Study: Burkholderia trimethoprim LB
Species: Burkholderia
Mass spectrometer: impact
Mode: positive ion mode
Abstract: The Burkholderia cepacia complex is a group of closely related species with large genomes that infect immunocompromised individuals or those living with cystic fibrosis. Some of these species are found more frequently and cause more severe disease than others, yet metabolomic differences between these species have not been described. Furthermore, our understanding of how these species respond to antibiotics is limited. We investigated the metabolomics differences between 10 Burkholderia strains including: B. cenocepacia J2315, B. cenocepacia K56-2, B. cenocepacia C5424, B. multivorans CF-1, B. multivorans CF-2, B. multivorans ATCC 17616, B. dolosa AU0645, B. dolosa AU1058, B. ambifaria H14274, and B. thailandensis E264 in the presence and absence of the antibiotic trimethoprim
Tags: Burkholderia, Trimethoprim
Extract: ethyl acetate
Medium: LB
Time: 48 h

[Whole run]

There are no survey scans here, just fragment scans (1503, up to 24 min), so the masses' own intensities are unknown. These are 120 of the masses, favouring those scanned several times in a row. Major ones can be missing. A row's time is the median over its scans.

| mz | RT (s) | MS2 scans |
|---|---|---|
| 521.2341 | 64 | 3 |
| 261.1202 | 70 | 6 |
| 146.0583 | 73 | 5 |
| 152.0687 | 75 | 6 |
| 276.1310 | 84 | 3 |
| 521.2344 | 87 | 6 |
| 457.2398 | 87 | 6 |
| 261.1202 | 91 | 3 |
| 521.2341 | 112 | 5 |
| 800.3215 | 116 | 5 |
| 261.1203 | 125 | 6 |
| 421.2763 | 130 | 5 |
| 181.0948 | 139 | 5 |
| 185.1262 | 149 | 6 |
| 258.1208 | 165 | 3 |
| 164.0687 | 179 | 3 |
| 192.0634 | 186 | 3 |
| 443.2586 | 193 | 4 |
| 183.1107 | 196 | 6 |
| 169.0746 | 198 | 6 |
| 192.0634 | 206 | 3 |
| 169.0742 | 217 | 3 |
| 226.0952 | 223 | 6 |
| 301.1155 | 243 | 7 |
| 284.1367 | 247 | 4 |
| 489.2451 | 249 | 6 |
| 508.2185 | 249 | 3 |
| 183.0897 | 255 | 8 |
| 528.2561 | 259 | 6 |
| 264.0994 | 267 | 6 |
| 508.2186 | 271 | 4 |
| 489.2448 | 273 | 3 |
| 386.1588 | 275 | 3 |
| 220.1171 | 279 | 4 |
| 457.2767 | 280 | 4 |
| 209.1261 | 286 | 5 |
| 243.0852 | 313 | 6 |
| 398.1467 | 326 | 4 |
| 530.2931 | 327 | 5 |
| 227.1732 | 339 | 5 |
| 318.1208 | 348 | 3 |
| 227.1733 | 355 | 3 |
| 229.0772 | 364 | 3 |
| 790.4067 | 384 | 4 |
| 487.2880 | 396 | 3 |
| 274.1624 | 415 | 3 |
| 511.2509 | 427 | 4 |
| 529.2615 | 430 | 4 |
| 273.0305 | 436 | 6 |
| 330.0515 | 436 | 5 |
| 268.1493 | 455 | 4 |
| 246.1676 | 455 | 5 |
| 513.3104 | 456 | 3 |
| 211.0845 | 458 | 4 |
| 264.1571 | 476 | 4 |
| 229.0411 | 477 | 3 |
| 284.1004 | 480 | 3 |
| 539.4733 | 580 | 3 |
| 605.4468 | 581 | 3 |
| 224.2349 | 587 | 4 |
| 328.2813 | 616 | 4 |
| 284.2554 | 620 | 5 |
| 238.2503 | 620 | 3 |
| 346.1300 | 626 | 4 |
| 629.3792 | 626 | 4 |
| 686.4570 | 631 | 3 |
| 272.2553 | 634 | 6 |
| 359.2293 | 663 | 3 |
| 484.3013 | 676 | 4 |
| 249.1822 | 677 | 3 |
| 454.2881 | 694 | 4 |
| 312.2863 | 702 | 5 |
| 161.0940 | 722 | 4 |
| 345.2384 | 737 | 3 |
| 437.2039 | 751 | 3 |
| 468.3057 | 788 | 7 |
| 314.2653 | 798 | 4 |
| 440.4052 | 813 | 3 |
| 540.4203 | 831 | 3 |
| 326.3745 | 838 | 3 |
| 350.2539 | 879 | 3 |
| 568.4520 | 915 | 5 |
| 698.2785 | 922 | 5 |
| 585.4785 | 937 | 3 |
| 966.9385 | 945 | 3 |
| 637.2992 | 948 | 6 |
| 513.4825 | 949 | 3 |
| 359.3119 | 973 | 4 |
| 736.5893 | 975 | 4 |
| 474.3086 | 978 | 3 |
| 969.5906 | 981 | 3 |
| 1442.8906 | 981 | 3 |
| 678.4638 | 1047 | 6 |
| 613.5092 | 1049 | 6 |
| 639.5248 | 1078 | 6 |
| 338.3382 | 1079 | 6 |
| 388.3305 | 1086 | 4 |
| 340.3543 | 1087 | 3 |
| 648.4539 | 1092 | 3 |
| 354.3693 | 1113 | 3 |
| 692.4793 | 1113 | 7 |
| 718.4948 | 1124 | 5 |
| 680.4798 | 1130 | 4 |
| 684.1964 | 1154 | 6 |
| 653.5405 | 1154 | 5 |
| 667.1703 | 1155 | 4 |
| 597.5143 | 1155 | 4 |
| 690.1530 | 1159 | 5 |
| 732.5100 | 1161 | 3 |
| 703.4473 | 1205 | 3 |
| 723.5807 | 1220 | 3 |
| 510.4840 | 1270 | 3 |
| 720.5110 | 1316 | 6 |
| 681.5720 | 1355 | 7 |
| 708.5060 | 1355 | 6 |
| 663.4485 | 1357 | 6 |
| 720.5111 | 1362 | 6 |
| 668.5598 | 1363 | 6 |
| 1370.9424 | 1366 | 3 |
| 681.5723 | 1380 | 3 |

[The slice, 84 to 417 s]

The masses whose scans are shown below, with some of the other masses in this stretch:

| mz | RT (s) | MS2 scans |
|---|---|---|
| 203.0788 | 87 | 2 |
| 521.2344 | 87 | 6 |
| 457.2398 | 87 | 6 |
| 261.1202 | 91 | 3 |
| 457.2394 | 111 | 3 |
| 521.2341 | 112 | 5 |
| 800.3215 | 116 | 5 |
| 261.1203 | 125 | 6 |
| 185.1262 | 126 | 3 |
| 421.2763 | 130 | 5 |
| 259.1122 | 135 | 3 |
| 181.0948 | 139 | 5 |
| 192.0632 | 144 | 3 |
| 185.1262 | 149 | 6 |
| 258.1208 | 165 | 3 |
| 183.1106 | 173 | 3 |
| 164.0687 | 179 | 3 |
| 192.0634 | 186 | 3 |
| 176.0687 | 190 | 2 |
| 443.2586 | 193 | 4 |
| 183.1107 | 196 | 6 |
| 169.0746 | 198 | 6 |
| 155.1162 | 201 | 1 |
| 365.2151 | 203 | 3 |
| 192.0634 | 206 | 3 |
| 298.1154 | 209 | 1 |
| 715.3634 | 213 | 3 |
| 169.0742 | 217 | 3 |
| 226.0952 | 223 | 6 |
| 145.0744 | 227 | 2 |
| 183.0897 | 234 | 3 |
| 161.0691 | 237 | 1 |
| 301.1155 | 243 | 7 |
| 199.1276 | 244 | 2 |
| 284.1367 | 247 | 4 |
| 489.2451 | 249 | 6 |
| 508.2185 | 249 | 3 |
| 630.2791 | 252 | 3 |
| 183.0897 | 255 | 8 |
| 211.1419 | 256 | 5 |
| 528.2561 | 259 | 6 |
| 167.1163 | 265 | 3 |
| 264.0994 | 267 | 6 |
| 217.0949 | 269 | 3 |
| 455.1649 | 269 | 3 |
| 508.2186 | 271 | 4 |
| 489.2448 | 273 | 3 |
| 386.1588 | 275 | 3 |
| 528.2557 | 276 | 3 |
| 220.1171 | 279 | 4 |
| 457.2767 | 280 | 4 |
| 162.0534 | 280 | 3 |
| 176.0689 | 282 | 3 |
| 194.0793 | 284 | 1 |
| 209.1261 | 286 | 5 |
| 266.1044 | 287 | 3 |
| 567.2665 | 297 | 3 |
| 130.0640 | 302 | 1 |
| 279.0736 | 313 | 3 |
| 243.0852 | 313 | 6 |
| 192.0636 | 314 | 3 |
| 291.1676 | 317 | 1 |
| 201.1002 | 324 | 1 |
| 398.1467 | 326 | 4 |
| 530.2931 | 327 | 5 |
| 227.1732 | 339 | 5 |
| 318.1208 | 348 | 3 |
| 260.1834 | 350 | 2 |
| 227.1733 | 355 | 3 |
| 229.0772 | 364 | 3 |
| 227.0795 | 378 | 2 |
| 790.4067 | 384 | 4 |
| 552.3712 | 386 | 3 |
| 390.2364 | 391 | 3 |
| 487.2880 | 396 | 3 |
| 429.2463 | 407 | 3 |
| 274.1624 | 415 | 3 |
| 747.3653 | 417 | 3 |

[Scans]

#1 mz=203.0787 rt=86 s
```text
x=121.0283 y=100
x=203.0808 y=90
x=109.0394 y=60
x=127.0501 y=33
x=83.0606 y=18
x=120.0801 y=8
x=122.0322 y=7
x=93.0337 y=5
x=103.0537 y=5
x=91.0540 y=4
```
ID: Likely formula C11H10N2O2 ([M+H]+, ion C11H11N2O2+). Estimated probability 0.85.
Annotated peaks: 83.0606: C4H7N2+; 93.0337: C6H5O+; 103.0537: C8H7+; 109.0394: C5H5N2O+ (C6H6O lost); 120.0801: C8H10N+ (C3HNO2 lost); 121.0283: C7H5O2+ (C4H6N2 lost); 127.0501: C5H7N2O2+ (C6H4 lost); 203.0808: C11H11N2O2+ (precursor)

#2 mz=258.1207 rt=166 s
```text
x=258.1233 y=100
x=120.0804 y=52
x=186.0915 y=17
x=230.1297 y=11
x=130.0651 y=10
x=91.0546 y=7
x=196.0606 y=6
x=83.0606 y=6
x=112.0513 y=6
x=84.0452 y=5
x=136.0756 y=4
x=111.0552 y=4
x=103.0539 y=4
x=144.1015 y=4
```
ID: Likely formula C14H15N3O2 ([M+H]+, ion C14H16N3O2+). Estimated probability 0.85. Likely class: Carboxylic acids and derivatives.
Ranked candidates: 3-[(2R,5R)-5-benzyl-3,6-dioxopiperazin-2-yl]propanenitrile, N#CCCC1NC(=O)C(Cc2ccccc2)NC1=O as [M+H]+ (15%); Cyclo(S-Phe-S-Gln), NC(=O)CCC1NC(=O)C(Cc2ccccc2)NC1=O as [M+H-H2O]+ (6%); other (79%)
Annotated peaks: 83.0606: C4H7N2+; 84.0452: C4H6NO+; 91.0546: C7H7+; 103.0539: C8H7+; 111.0552: C5H7N2O+; 112.0513: C4H6N3O+; 120.0804: C8H10N+; 130.0651: C9H8N+; 136.0756: C8H10NO+; 186.0915: C12H12NO+ (C2H4N2O lost); 230.1297: C13H16N3O+ (CO lost); 258.1233: C14H16N3O2+ (precursor)

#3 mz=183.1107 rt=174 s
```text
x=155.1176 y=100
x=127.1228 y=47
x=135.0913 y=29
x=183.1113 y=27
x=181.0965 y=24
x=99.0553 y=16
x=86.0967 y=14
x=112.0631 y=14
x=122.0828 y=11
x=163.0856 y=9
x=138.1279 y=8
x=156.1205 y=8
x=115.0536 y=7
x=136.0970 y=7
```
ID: Ion formula C9H15N2O2+; adduct and structure open. A better scan would help confirm this. Estimated probability 0.93.
Ranked candidates for C9H14N2O2 [M+H]+: Cyclo(dehydroala-Leu), C=C1NC(=O)C(CC(C)C)NC1=O (20%); Brevibactin B, CC=C1NC(=O)C(C(C)C)NC1=O (3%); other (77%)
Annotated peaks: 86.0967: C5H12N+ (C4H3NO2 lost); 99.0553: C4H7N2O+ (C5H8O lost); 127.1228: C7H15N2+ (C2O2 lost); 135.0913: C8H11N2+ (CH4O2 lost); 155.1176: C8H15N2O+ (CO lost); 183.1113: C9H15N2O2+ (precursor)

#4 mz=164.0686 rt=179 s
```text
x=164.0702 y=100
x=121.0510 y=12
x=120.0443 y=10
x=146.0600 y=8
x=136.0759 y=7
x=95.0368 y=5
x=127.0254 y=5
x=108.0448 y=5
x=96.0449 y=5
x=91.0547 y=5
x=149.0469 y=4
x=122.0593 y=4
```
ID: Likely formula C9H9NO2 ([M+H]+, ion C9H10NO2+). Estimated probability 0.94.
Ranked candidates for C9H9NO2 [M+H]+: 3,4-dihydro-2H-quinolizine-1,6-dione, O=C1CCCn2c1cccc2=O (18%); 3-hydroxy-5-methyl-5,6-dihydrocyclopenta[b]pyridin-7-one, CC1CC(=O)c2ncc(O)cc21 (14%); other (68%)
Annotated peaks: 91.0547: C7H7+ (C2H3NO2 lost); 95.0368: C5H5NO+•; 96.0449: C5H6NO+ (C4H4O lost); 108.0448: C6H6NO+ (C3H4O lost); 120.0443: C7H6NO+ (C2H4O lost); 122.0593: C7H8NO+ (C2H2O lost); 136.0759: C8H10NO+ (CO lost); 146.0600: C9H8NO+ (H2O lost); 149.0469: C8H7NO2+•; 164.0702: C9H10NO2+ (precursor)

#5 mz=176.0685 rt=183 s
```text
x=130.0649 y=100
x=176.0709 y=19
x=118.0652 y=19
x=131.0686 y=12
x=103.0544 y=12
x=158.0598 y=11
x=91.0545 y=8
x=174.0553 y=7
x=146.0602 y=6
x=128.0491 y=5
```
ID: Tentatively Indole-3-acetic acid, O=C(O)Cc1c[nH]c2ccccc12 (C10H9NO2, [M+H]+). Estimated probability 0.68.
Ranked candidates for C10H9NO2 [M+H]+: Indole-3-acetic acid, O=C(O)Cc1c[nH]c2ccccc12 (68%); other (32%)
Annotated peaks: 91.0545: C7H7+ (C3H3NO2 lost); 103.0544: C8H7+ (C2H3NO2 lost); 118.0652: C8H8N+ (C2H2O2 lost); 128.0491: C9H6N+ (CH4O2 lost); 130.0649: C9H8N+ (CH2O2 lost); 146.0602: C9H8NO+ (CH2O lost); 158.0598: C10H8NO+ (H2O lost); 176.0709: C10H10NO2+ (precursor)

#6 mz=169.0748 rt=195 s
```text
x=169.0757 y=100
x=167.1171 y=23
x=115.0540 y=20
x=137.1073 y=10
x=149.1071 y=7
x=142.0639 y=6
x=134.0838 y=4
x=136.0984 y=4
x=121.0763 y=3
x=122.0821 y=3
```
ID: Ion formula C11H9N2+; adduct and structure open.

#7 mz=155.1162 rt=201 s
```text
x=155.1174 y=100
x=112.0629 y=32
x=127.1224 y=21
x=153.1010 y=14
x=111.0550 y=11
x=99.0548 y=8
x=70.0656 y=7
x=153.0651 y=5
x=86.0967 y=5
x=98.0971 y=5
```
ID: Likely formula C8H14N2O ([M+H]+, ion C8H15N2O+). Estimated probability 0.97.
Ranked candidates for C8H14N2O [M+H]+: 2-butyl-1-methylimidazol-4-ol, CCCCc1nc(O)cn1C (19%); 1-methyl-2-(2-methylpropyl)imidazol-4-ol, CC(C)Cc1nc(O)cn1C (13%); 5-butyl-2-methyl-1H-imidazol-4-ol, CCCCc1[nH]c(C)nc1O (5%); other (63%)
Annotated peaks: 70.0656: C4H8N+ (C4H7NO lost); 86.0967: C5H12N+ (C3H3NO lost); 98.0971: C6H12N+ (C2H3NO lost); 99.0548: C4H7N2O+ (C4H8 lost); 111.0550: C5H7N2O+ (C3H8 lost); 127.1224: C7H15N2+ (CO lost); 155.1174: C8H15N2O+ (precursor)

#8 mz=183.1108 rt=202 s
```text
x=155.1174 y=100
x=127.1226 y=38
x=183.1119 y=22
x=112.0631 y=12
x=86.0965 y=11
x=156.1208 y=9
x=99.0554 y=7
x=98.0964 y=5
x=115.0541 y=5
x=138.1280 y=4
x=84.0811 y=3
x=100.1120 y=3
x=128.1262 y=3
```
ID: Likely formula C9H14N2O2 ([M+H]+, ion C9H15N2O2+). Estimated probability 0.78.
Ranked candidates for C9H14N2O2 [M+H]+: Cyclo(dehydroala-Leu), C=C1NC(=O)C(CC(C)C)NC1=O (25%); Brevibactin B, CC=C1NC(=O)C(C(C)C)NC1=O (4%); other (71%)
Annotated peaks: 86.0965: C5H12N+ (C4H3NO2 lost); 98.0964: C6H12N+ (C3H3NO2 lost); 99.0554: C4H7N2O+ (C5H8O lost); 127.1226: C7H15N2+ (C2O2 lost); 155.1174: C8H15N2O+ (CO lost); 183.1119: C9H15N2O2+ (precursor)

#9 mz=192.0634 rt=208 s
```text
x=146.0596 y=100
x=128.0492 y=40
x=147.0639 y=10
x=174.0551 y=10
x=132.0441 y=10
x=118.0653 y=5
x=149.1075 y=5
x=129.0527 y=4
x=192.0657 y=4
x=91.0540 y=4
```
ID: [M+H]+ of C10H9NO3, probably (2-oxo-2,3-dihydro-1H-indol-3-yl)acetic acid, O=C(O)CC1C(O)=Nc2ccccc21. Estimated probability 0.88.
Ranked candidates for C10H9NO3 [M+H]+: (2-oxo-2,3-dihydro-1H-indol-3-yl)acetic acid, O=C(O)CC1C(O)=Nc2ccccc21 (88%); other (12%)
Annotated peaks: 118.0653: C8H8N+ (C2H2O3 lost); 128.0492: C9H6N+ (CH2O2 + H2O lost); 132.0441: C8H6NO+ (C2H4O2 lost); 146.0596: C9H8NO+ (CH2O2 lost); 174.0551: C10H8NO2+ (H2O lost); 192.0657: C10H10NO3+ (precursor)

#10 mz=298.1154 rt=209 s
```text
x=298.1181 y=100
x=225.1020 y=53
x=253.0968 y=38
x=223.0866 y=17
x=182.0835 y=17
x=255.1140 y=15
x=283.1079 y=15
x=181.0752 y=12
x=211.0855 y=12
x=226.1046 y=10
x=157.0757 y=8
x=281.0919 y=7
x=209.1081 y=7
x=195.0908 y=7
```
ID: Likely formula C16H15N3O3 ([M+H]+, ion C16H16N3O3+). Estimated probability 0.88.
Annotated peaks: 157.0757: C10H9N2+; 181.0752: C12H9N2+; 182.0835: C12H10N2+•; 195.0908: C13H11N2+; 209.1081: C14H13N2+ (C2H3NO3 lost); 223.0866: C14H11N2O+ (C2H5NO2 lost); 225.1020: C14H13N2O+ (C2H3NO2 lost); 253.0968: C15H13N2O2+ (CH3NO lost); 281.0919: C16H13N2O3+ (NH3 lost); 298.1181: C16H16N3O3+ (precursor)

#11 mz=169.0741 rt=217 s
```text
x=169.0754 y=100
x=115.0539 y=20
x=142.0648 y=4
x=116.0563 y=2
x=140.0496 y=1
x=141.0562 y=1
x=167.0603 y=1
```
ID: Likely 5-Carboline, c1ccc2c(c1)[nH]c1ccncc12 or a close isomer (C11H8N2, [M+H]+). Estimated probability 0.75.
Annotated peaks: 115.0539: C9H7+ (C2H2N2 lost); 140.0496: C10H6N+ (CH3N lost); 142.0648: C10H8N+ (HCN lost); 169.0754: C11H9N2+ (precursor)

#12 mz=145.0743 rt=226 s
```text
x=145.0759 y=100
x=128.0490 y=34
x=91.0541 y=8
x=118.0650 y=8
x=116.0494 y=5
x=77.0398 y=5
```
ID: Tentatively 4-Aminoquinoline, Nc1ccnc2ccccc12 (C9H8N2, [M+H]+). Estimated probability 0.56.
Ranked candidates for C9H8N2 [M+H]+: 4-Aminoquinoline, Nc1ccnc2ccccc12 (56%); 2-aminoquinoline, Nc1ccc2ccccc2n1 (15%); other (29%)
Annotated peaks: 91.0541: C7H7+ (C2H2N2 lost); 116.0494: C8H6N+ (CH3N lost); 118.0650: C8H8N+ (HCN lost); 128.0490: C9H6N+ (NH3 lost); 145.0759: C9H9N2+ (precursor)

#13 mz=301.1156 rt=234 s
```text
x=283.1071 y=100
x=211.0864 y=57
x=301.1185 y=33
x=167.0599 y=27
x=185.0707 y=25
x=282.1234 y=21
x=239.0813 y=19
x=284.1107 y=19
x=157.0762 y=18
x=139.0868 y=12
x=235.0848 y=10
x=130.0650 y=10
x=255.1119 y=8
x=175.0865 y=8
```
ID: Tentatively 3,4,5-trihydroxy-1-(9H-pyrido[3,4-b]indol-1-yl)pentan-1-one, O=C(CC(O)C(O)CO)c1nccc2c1[nH]c1ccccc12 (C16H16N2O4, [M+H]+). Estimated probability 0.55.
Ranked candidates for C16H16N2O4 [M+H]+: 3,4,5-trihydroxy-1-(9H-pyrido[3,4-b]indol-1-yl)pentan-1-one, O=C(CC(O)C(O)CO)c1nccc2c1[nH]c1ccccc12 (55%); 3,4,5-trihydroxy-2-(9H-pyrido[3,4-b]indol-1-yl)pentanal, O=CC(c1nccc2c1[nH]c1ccccc12)C(O)C(O)CO (4%); other (41%)
Annotated peaks: 130.0650: C9H8N+; 139.0868: C7H11N2O+; 157.0762: C10H9N2+; 167.0599: C11H7N2+; 175.0865: C10H11N2O+; 185.0707: C11H9N2O+; 211.0864: C13H11N2O+ (C3H6O3 lost); 239.0813: C14H11N2O2+ (C2H6O2 lost); 255.1119: C15H15N2O2+ (CH2O2 lost); 283.1071: C16H15N2O3+ (H2O lost); 301.1185: C16H17N2O4+ (precursor)

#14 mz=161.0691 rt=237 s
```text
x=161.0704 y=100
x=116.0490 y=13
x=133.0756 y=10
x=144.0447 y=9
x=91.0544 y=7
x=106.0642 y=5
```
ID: Likely formula C9H8N2O ([M+H]+, ion C9H9N2O+). Estimated probability 0.90.
Ranked candidates for C9H8N2O [M+H]+: 8-aminoquinolin-6-ol, Nc1cc(O)cc2cccnc12 (10%); other (90%)
Annotated peaks: 91.0544: C7H7+ (C2H2N2O lost); 106.0642: C7H8N+ (C2HNO lost); 116.0490: C8H6N+ (CH3NO lost); 133.0756: C8H9N2+ (CO lost); 144.0447: C9H6NO+ (NH3 lost); 161.0704: C9H9N2O+ (precursor)

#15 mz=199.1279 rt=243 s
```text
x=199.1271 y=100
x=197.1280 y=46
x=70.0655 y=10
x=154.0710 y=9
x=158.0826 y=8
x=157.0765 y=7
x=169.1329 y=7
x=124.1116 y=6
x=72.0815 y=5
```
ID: Losses from the precursor: C2H7N to 154.0710. Fragments with one fitting formula: 124.1116 C8H14N+, 70.0655 C4H8N+. Commonly read as 70.0655 (proline immonium), though other structures fit.

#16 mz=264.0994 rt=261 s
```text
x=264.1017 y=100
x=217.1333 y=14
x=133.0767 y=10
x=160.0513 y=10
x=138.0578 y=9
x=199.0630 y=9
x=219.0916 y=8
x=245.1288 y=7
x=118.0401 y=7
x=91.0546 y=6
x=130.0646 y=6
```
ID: Ion formula probably C17H14NO2+. A better scan would help confirm this.

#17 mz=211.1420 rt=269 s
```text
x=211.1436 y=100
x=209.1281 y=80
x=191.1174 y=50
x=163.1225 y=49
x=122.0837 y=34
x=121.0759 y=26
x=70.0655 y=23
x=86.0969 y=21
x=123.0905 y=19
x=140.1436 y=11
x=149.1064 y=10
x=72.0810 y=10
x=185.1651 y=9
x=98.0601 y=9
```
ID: Ion formula C11H19N2O2+; adduct and structure open. Estimated probability 1.00. Likely class: Carboxylic acids and derivatives.
Annotated peaks: 70.0655: C4H8N+; 72.0810: C4H10N+; 86.0969: C5H12N+; 98.0601: C5H8NO+; 121.0759: C7H9N2+ (C4H10O2 lost); 122.0837: C7H10N2+•; 140.1436: C9H18N+ (C2HNO2 lost); 149.1064: C9H13N2+ (C2H6O2 lost); 163.1225: C10H15N2+ (CH4O2 lost); 211.1436: C11H19N2O2+ (precursor)

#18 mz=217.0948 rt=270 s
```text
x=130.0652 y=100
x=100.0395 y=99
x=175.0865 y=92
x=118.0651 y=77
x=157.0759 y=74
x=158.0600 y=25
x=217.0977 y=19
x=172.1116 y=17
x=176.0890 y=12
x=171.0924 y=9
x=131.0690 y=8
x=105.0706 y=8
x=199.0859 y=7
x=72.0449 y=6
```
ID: Ion formula C12H13N2O2+; adduct and structure open. Estimated probability 1.00.
Annotated peaks: 72.0449: C3H6NO+; 100.0395: C4H6NO2+; 105.0706: C8H9+; 118.0651: C8H8N+ (C4H5NO2 lost); 130.0652: C9H8N+ (C3H5NO2 lost); 157.0759: C10H9N2+ (C2H4O2 lost); 158.0600: C10H8NO+ (C2H5NO lost); 171.0924: C11H11N2+ (CH2O2 lost); 175.0865: C10H11N2O+ (C2H2O lost); 199.0859: C12H11N2O+ (H2O lost); 217.0977: C12H13N2O2+ (precursor)

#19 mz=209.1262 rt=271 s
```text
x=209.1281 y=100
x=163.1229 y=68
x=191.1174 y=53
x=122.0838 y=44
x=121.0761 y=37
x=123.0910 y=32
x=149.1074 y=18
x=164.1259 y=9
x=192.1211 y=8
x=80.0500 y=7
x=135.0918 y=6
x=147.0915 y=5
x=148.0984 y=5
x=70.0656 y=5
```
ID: Ion formula C11H17N2O2+; adduct and structure open. A better scan would help confirm this. Estimated probability 0.90.
Annotated peaks: 70.0656: C4H8N+; 80.0500: C5H6N+; 121.0761: C7H9N2+ (C4H8O2 lost); 122.0838: C7H10N2+•; 123.0910: C7H11N2+ (C4H6O2 lost); 135.0918: C8H11N2+ (C3H6O2 lost); 147.0915: C9H11N2+ (C2H6O2 lost); 149.1074: C9H13N2+ (C2H4O2 lost); 163.1229: C10H15N2+ (CH2O2 lost); 191.1174: C11H15N2O+ (H2O lost); 209.1281: C11H17N2O2+ (precursor)

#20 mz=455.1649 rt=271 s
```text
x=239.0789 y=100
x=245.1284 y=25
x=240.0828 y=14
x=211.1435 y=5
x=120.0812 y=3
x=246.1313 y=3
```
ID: Ion formula probably C24H24N4NaO4+. Estimated probability 0.58.
Annotated peaks: 239.0789: C12H12N2NaO2+; 245.1284: C14H17N2O2+

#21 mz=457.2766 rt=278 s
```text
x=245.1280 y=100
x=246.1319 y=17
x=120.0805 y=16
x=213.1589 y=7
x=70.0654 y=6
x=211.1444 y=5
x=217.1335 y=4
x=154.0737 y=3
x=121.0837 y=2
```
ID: Ion formula probably C25H37N4O4+. Another ion of the same compound would help confirm this. Estimated probability 0.82.
Annotated peaks: 70.0654: C4H8N+; 120.0805: C8H10N+; 211.1444: C11H19N2O2+; 213.1589: C11H21N2O2+; 245.1280: C14H17N2O2+

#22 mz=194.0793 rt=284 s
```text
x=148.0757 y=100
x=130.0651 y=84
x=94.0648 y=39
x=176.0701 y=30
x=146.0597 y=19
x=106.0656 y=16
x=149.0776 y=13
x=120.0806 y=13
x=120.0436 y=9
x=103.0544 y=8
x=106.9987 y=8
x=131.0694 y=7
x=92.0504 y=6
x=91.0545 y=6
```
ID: Tentatively 4-(2-aminophenyl)-4-oxobutanoic acid, Nc1ccccc1C(=O)CCC(=O)O (C10H11NO3, [M+H]+). Estimated probability 0.54.
Ranked candidates for C10H11NO3 [M+H]+: 4-(2-aminophenyl)-4-oxobutanoic acid, Nc1ccccc1C(=O)CCC(=O)O (54%); other (46%)
Annotated peaks: 91.0545: C7H7+; 92.0504: C6H6N+; 94.0648: C6H8N+; 103.0544: C8H7+ (C2H5NO3 lost); 106.0656: C7H8N+ (C3H4O3 lost); 120.0436: C7H6NO+ (C3H6O2 lost); 120.0806: C8H10N+ (C2H2O3 lost); 130.0651: C9H8N+ (CH2O2 + H2O lost); 146.0597: C9H8NO+ (CH4O2 lost); 148.0757: C9H10NO+ (CH2O2 lost); 176.0701: C10H10NO2+ (H2O lost)

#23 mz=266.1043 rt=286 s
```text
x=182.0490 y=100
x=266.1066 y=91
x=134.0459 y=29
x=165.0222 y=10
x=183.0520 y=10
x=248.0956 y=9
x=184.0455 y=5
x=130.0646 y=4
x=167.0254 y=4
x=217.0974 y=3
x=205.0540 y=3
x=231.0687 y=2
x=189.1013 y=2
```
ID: [M+H]+ of C11H15N5OS, probably CSc1nc(NCC=C(C)CO)c2[nH]cnc2n1. Estimated probability 0.73. Likely class: Imidazopyrimidines.
Ranked candidates for C11H15N5OS [M+H]+: CSc1nc(NCC=C(C)CO)c2[nH]cnc2n1 (73%); other (27%)
Annotated peaks: 134.0459: C5H4N5+; 165.0222: C6H5N4S+; 182.0490: C6H8N5S+ (C5H8O lost); 248.0956: C11H14N5S+ (H2O lost); 266.1066: C11H16N5OS+ (precursor)

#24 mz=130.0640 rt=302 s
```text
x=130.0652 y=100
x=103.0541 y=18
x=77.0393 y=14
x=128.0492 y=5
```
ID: Ion formula C9H8N+; adduct and structure open. Estimated probability 1.00.
Annotated peaks: 77.0393: C6H5+ (C3H3N lost); 103.0541: C8H7+ (HCN lost); 130.0652: C9H8N+ (precursor)

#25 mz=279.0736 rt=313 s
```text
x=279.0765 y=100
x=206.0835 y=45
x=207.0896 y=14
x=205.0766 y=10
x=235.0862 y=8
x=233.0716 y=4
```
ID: Likely formula C16H10N2O3 ([M+H]+, ion C16H11N2O3+). Estimated probability 0.95.
Ranked candidates for C16H10N2O3 [M+H]+: O=C(O)C(=O)c1c[nH]c2c1ccc1c3ccccc3[nH]c12 (11%); O=C(O)c1ccc(-c2nccc3c2[nH]c2ccccc23)o1 (in silico) (9%); other (80%)
Annotated peaks: 205.0766: C14H9N2+ (C2H2O3 lost); 206.0835: C14H10N2+•; 233.0716: C15H9N2O+ (CH2O2 lost); 235.0862: C15H11N2O+ (CO2 lost); 279.0765: C16H11N2O3+ (precursor)

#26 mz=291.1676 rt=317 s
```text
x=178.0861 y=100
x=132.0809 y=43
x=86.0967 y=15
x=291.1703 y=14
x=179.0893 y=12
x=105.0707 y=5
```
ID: Likely formula C16H22N2O3 ([M+H]+, ion C16H23N2O3+). Estimated probability 0.99.
Ranked candidates for C16H22N2O3 [M+H]+: CCC(C)C(N)C(=O)N1Cc2ccccc2CC1C(=O)O (14%); CC(C)CC(N)C(=O)N1Cc2ccccc2CC1C(=O)O (12%); other (74%)
Annotated peaks: 86.0967: C5H12N+; 105.0707: C8H9+; 132.0809: C9H10N+; 178.0861: C10H12NO2+; 291.1703: C16H23N2O3+ (precursor)

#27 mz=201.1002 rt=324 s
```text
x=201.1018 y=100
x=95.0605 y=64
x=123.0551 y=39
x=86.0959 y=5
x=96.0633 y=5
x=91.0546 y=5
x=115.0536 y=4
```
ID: Likely formula C12H12N2O ([M+H]+, ion C12H13N2O+). Estimated probability 0.96.
Annotated peaks: 91.0546: C7H7+; 95.0605: C5H7N2+; 115.0536: C9H7+ (C3H6N2O lost); 123.0551: C6H7N2O+ (C6H6 lost); 201.1018: C12H13N2O+ (precursor)

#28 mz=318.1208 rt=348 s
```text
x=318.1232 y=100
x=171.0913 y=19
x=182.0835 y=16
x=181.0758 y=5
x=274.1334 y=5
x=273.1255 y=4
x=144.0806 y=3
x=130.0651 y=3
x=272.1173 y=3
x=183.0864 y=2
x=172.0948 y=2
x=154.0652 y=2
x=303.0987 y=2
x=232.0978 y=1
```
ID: Ion formula C19H16N3O2+; adduct and structure open. Estimated probability 0.95.
Annotated peaks: 130.0651: C9H8N+; 144.0806: C10H10N+; 154.0652: C11H8N+; 171.0913: C11H11N2+; 181.0758: C12H9N2+; 182.0835: C12H10N2+•; 272.1173: C18H14N3+ (CH2O2 lost); 273.1255: C18H15N3+•; 274.1334: C18H16N3+ (CO2 lost); 318.1232: C19H16N3O2+ (precursor)

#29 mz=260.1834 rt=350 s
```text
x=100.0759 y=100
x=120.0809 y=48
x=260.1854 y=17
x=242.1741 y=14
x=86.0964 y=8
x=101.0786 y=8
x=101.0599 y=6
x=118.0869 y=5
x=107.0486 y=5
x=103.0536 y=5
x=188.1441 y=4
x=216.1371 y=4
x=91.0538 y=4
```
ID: Ion formula C13H26NO4+; adduct and structure open. Estimated probability 1.00.
Annotated peaks: 86.0964: C5H12N+; 100.0759: C5H10NO+; 101.0599: C5H9O2+; 103.0536: C8H7+; 107.0486: C7H7O+; 118.0869: C5H12NO2+; 120.0809: C8H10N+; 188.1441: C13H18N+; 242.1741: C13H24NO3+ (H2O lost); 260.1854: C13H26NO4+ (precursor)

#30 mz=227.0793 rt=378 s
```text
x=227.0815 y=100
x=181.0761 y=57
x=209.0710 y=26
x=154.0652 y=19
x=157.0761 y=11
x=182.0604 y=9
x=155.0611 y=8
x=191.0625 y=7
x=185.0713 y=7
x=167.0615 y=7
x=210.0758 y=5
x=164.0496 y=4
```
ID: Likely formula C13H10N2O2 ([M+H]+, ion C13H11N2O2+). Estimated probability 0.99.
Ranked candidates for C13H10N2O2 [M+H]+: Sphecoline G, CC(=O)c1nc(O)cc2c1[nH]c1ccccc12 (46%); 4-methyl-1,10-dihydro-1,10-phenanthroline-2,9-dione, Cc1cc(=O)[nH]c2c1ccc1ccc(=O)[nH]c12 (7%); C=C(O)c1c[nH]c2c(=O)[nH]c3ccccc3c12 (3%); CC(=O)c1cc(=O)[nH]c2[nH]c3ccccc3c12 (in silico) (3%); other (41%)
Annotated peaks: 154.0652: C11H8N+ (C2H3NO2 lost); 155.0611: C10H7N2+ (C3H4O2 lost); 157.0761: C10H9N2+ (C3H2O2 lost); 181.0761: C12H9N2+ (CH2O2 lost); 182.0604: C12H8NO+ (CH3NO lost); 185.0713: C11H9N2O+ (C2H2O lost); 209.0710: C13H9N2O+ (H2O lost); 227.0815: C13H11N2O2+ (precursor)

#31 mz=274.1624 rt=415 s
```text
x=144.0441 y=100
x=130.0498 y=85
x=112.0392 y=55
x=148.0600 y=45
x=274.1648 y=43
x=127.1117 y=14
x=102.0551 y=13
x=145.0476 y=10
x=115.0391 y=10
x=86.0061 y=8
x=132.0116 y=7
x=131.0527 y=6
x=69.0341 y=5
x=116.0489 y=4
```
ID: Likely formula C13H23NO5 ([M+H]+, ion C13H24NO5+). Estimated probability 0.74.
Ranked candidates for C13H23NO5 [M+H]+: Glu-C8:0, CCCCCCCC(=O)NC(CCC(=O)O)C(=O)O (27%); other (73%)
Annotated peaks: 69.0341: C4H5O+; 102.0551: C4H8NO2+; 112.0392: C5H6NO2+; 115.0391: C5H7O3+; 116.0489: C8H6N+; 127.1117: C8H15O+; 130.0498: C5H8NO3+; 144.0441: C9H6NO+; 148.0600: C5H10NO4+; 274.1648: C13H24NO5+ (precursor)

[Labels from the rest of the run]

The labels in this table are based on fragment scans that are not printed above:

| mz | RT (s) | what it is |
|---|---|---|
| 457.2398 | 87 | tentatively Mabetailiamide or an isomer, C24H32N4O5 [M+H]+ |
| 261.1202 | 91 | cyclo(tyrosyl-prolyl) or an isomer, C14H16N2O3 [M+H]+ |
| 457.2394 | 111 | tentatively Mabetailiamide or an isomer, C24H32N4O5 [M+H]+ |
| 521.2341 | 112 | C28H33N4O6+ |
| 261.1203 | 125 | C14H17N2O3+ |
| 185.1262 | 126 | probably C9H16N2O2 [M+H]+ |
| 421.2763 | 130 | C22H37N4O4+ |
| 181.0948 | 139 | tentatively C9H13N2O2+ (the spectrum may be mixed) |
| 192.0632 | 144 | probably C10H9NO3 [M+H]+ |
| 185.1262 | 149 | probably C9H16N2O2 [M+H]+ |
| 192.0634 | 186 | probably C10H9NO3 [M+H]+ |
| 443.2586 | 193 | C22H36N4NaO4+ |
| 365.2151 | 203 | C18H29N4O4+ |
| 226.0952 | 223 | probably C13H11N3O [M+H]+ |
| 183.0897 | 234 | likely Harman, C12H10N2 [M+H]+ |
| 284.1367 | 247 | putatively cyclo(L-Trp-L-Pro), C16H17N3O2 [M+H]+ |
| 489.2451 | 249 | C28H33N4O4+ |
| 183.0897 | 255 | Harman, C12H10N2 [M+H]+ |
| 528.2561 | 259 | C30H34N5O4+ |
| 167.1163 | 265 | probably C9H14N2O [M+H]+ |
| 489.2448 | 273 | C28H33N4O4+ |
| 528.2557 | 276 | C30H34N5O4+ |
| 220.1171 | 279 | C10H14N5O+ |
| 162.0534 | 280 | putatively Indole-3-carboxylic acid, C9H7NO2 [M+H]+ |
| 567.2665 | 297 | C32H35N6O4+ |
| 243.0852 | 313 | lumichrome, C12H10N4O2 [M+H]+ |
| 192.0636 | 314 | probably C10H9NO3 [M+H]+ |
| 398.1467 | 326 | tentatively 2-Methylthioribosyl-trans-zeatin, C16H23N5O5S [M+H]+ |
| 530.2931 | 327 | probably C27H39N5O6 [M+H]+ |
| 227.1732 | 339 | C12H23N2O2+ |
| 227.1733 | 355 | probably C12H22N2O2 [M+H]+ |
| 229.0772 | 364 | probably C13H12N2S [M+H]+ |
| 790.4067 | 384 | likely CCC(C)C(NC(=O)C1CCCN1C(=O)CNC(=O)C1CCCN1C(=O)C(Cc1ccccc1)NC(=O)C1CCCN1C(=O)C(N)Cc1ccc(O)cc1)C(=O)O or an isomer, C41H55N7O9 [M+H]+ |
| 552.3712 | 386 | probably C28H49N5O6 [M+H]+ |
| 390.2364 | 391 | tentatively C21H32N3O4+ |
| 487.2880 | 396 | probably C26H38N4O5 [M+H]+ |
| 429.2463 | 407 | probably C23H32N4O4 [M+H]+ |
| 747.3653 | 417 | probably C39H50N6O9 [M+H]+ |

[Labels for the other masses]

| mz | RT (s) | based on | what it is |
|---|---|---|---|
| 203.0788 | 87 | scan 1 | probably C11H10N2O2 [M+H]+ |
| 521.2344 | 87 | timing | probably [2M+H]+ of the molecule that gives 261.1202 (cyclo(tyrosyl-prolyl) or an isomer) |
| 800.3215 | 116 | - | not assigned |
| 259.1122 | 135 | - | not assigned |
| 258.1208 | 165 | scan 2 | probably C14H15N3O2 [M+H]+ |
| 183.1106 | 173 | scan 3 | probably C9H15N2O2+ |
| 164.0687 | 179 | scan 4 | probably C9H9NO2 [M+H]+ |
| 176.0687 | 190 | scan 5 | tentatively Indole-3-acetic acid, C10H9NO2 [M+H]+ |
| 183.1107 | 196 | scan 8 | probably C9H14N2O2 [M+H]+ |
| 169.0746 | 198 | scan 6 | probably C11H9N2+ |
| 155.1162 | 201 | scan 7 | probably C8H14N2O [M+H]+ |
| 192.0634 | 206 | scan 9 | likely (2-oxo-2,3-dihydro-1H-indol-3-yl)acetic acid, C10H9NO3 [M+H]+ |
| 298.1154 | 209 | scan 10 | probably C16H15N3O3 [M+H]+ |
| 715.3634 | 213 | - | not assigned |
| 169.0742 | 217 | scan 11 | likely 5-Carboline or an isomer, C11H8N2 [M+H]+ |
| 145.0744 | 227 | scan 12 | tentatively 4-Aminoquinoline, C9H8N2 [M+H]+ |
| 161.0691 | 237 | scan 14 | probably C9H8N2O [M+H]+ |
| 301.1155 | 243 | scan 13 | tentatively 3,4,5-trihydroxy-1-(9H-pyrido[3,4-b]indol-1-yl)pentan-1-one, C16H16N2O4 [M+H]+ |
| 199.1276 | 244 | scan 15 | not assigned |
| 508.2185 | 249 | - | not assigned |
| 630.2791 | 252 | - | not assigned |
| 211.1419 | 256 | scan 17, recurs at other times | C11H19N2O2+ (perhaps background, or a peak's tail) |
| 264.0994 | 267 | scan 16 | tentatively C17H14NO2+ |
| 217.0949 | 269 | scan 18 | C12H13N2O2+ |
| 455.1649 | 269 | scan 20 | tentatively C24H24N4NaO4+ |
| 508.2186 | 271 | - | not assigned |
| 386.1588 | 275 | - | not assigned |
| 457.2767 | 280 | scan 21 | tentatively C25H37N4O4+ |
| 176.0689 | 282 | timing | probably [M+H-H2O]+ of the molecule that gives 194.0793 (tentatively 4-(2-aminophenyl)-4-oxobutanoic acid) |
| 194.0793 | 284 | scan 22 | tentatively 4-(2-aminophenyl)-4-oxobutanoic acid, C10H11NO3 [M+H]+ |
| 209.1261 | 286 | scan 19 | probably C11H17N2O2+ |
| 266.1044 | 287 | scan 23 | likely CSc1nc(NCC=C(C)CO)c2[nH]cnc2n1, C11H15N5OS [M+H]+ |
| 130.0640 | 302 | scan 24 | C9H8N+ |
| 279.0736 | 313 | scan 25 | probably C16H10N2O3 [M+H]+ |
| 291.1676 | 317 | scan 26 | probably C16H22N2O3 [M+H]+ |
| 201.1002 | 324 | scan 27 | probably C12H12N2O [M+H]+ |
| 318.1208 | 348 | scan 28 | C19H16N3O2+ |
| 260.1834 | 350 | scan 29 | C13H26NO4+ |
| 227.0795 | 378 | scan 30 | probably C13H10N2O2 [M+H]+ |
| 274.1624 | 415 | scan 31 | probably C13H23NO5 [M+H]+ |

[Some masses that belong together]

- At 91 s, 2 masses probably come from one molecule, cyclo(tyrosyl-prolyl) or an isomer (C14H16N2O3): 261.1202 [M+H]+ and 521.2344 [2M+H]+.
- At 284 s, 2 masses probably come from one molecule, tentatively 4-(2-aminophenyl)-4-oxobutanoic acid (C10H11NO3): 194.0793 [M+H]+ and 176.0689 [M+H-H2O]+.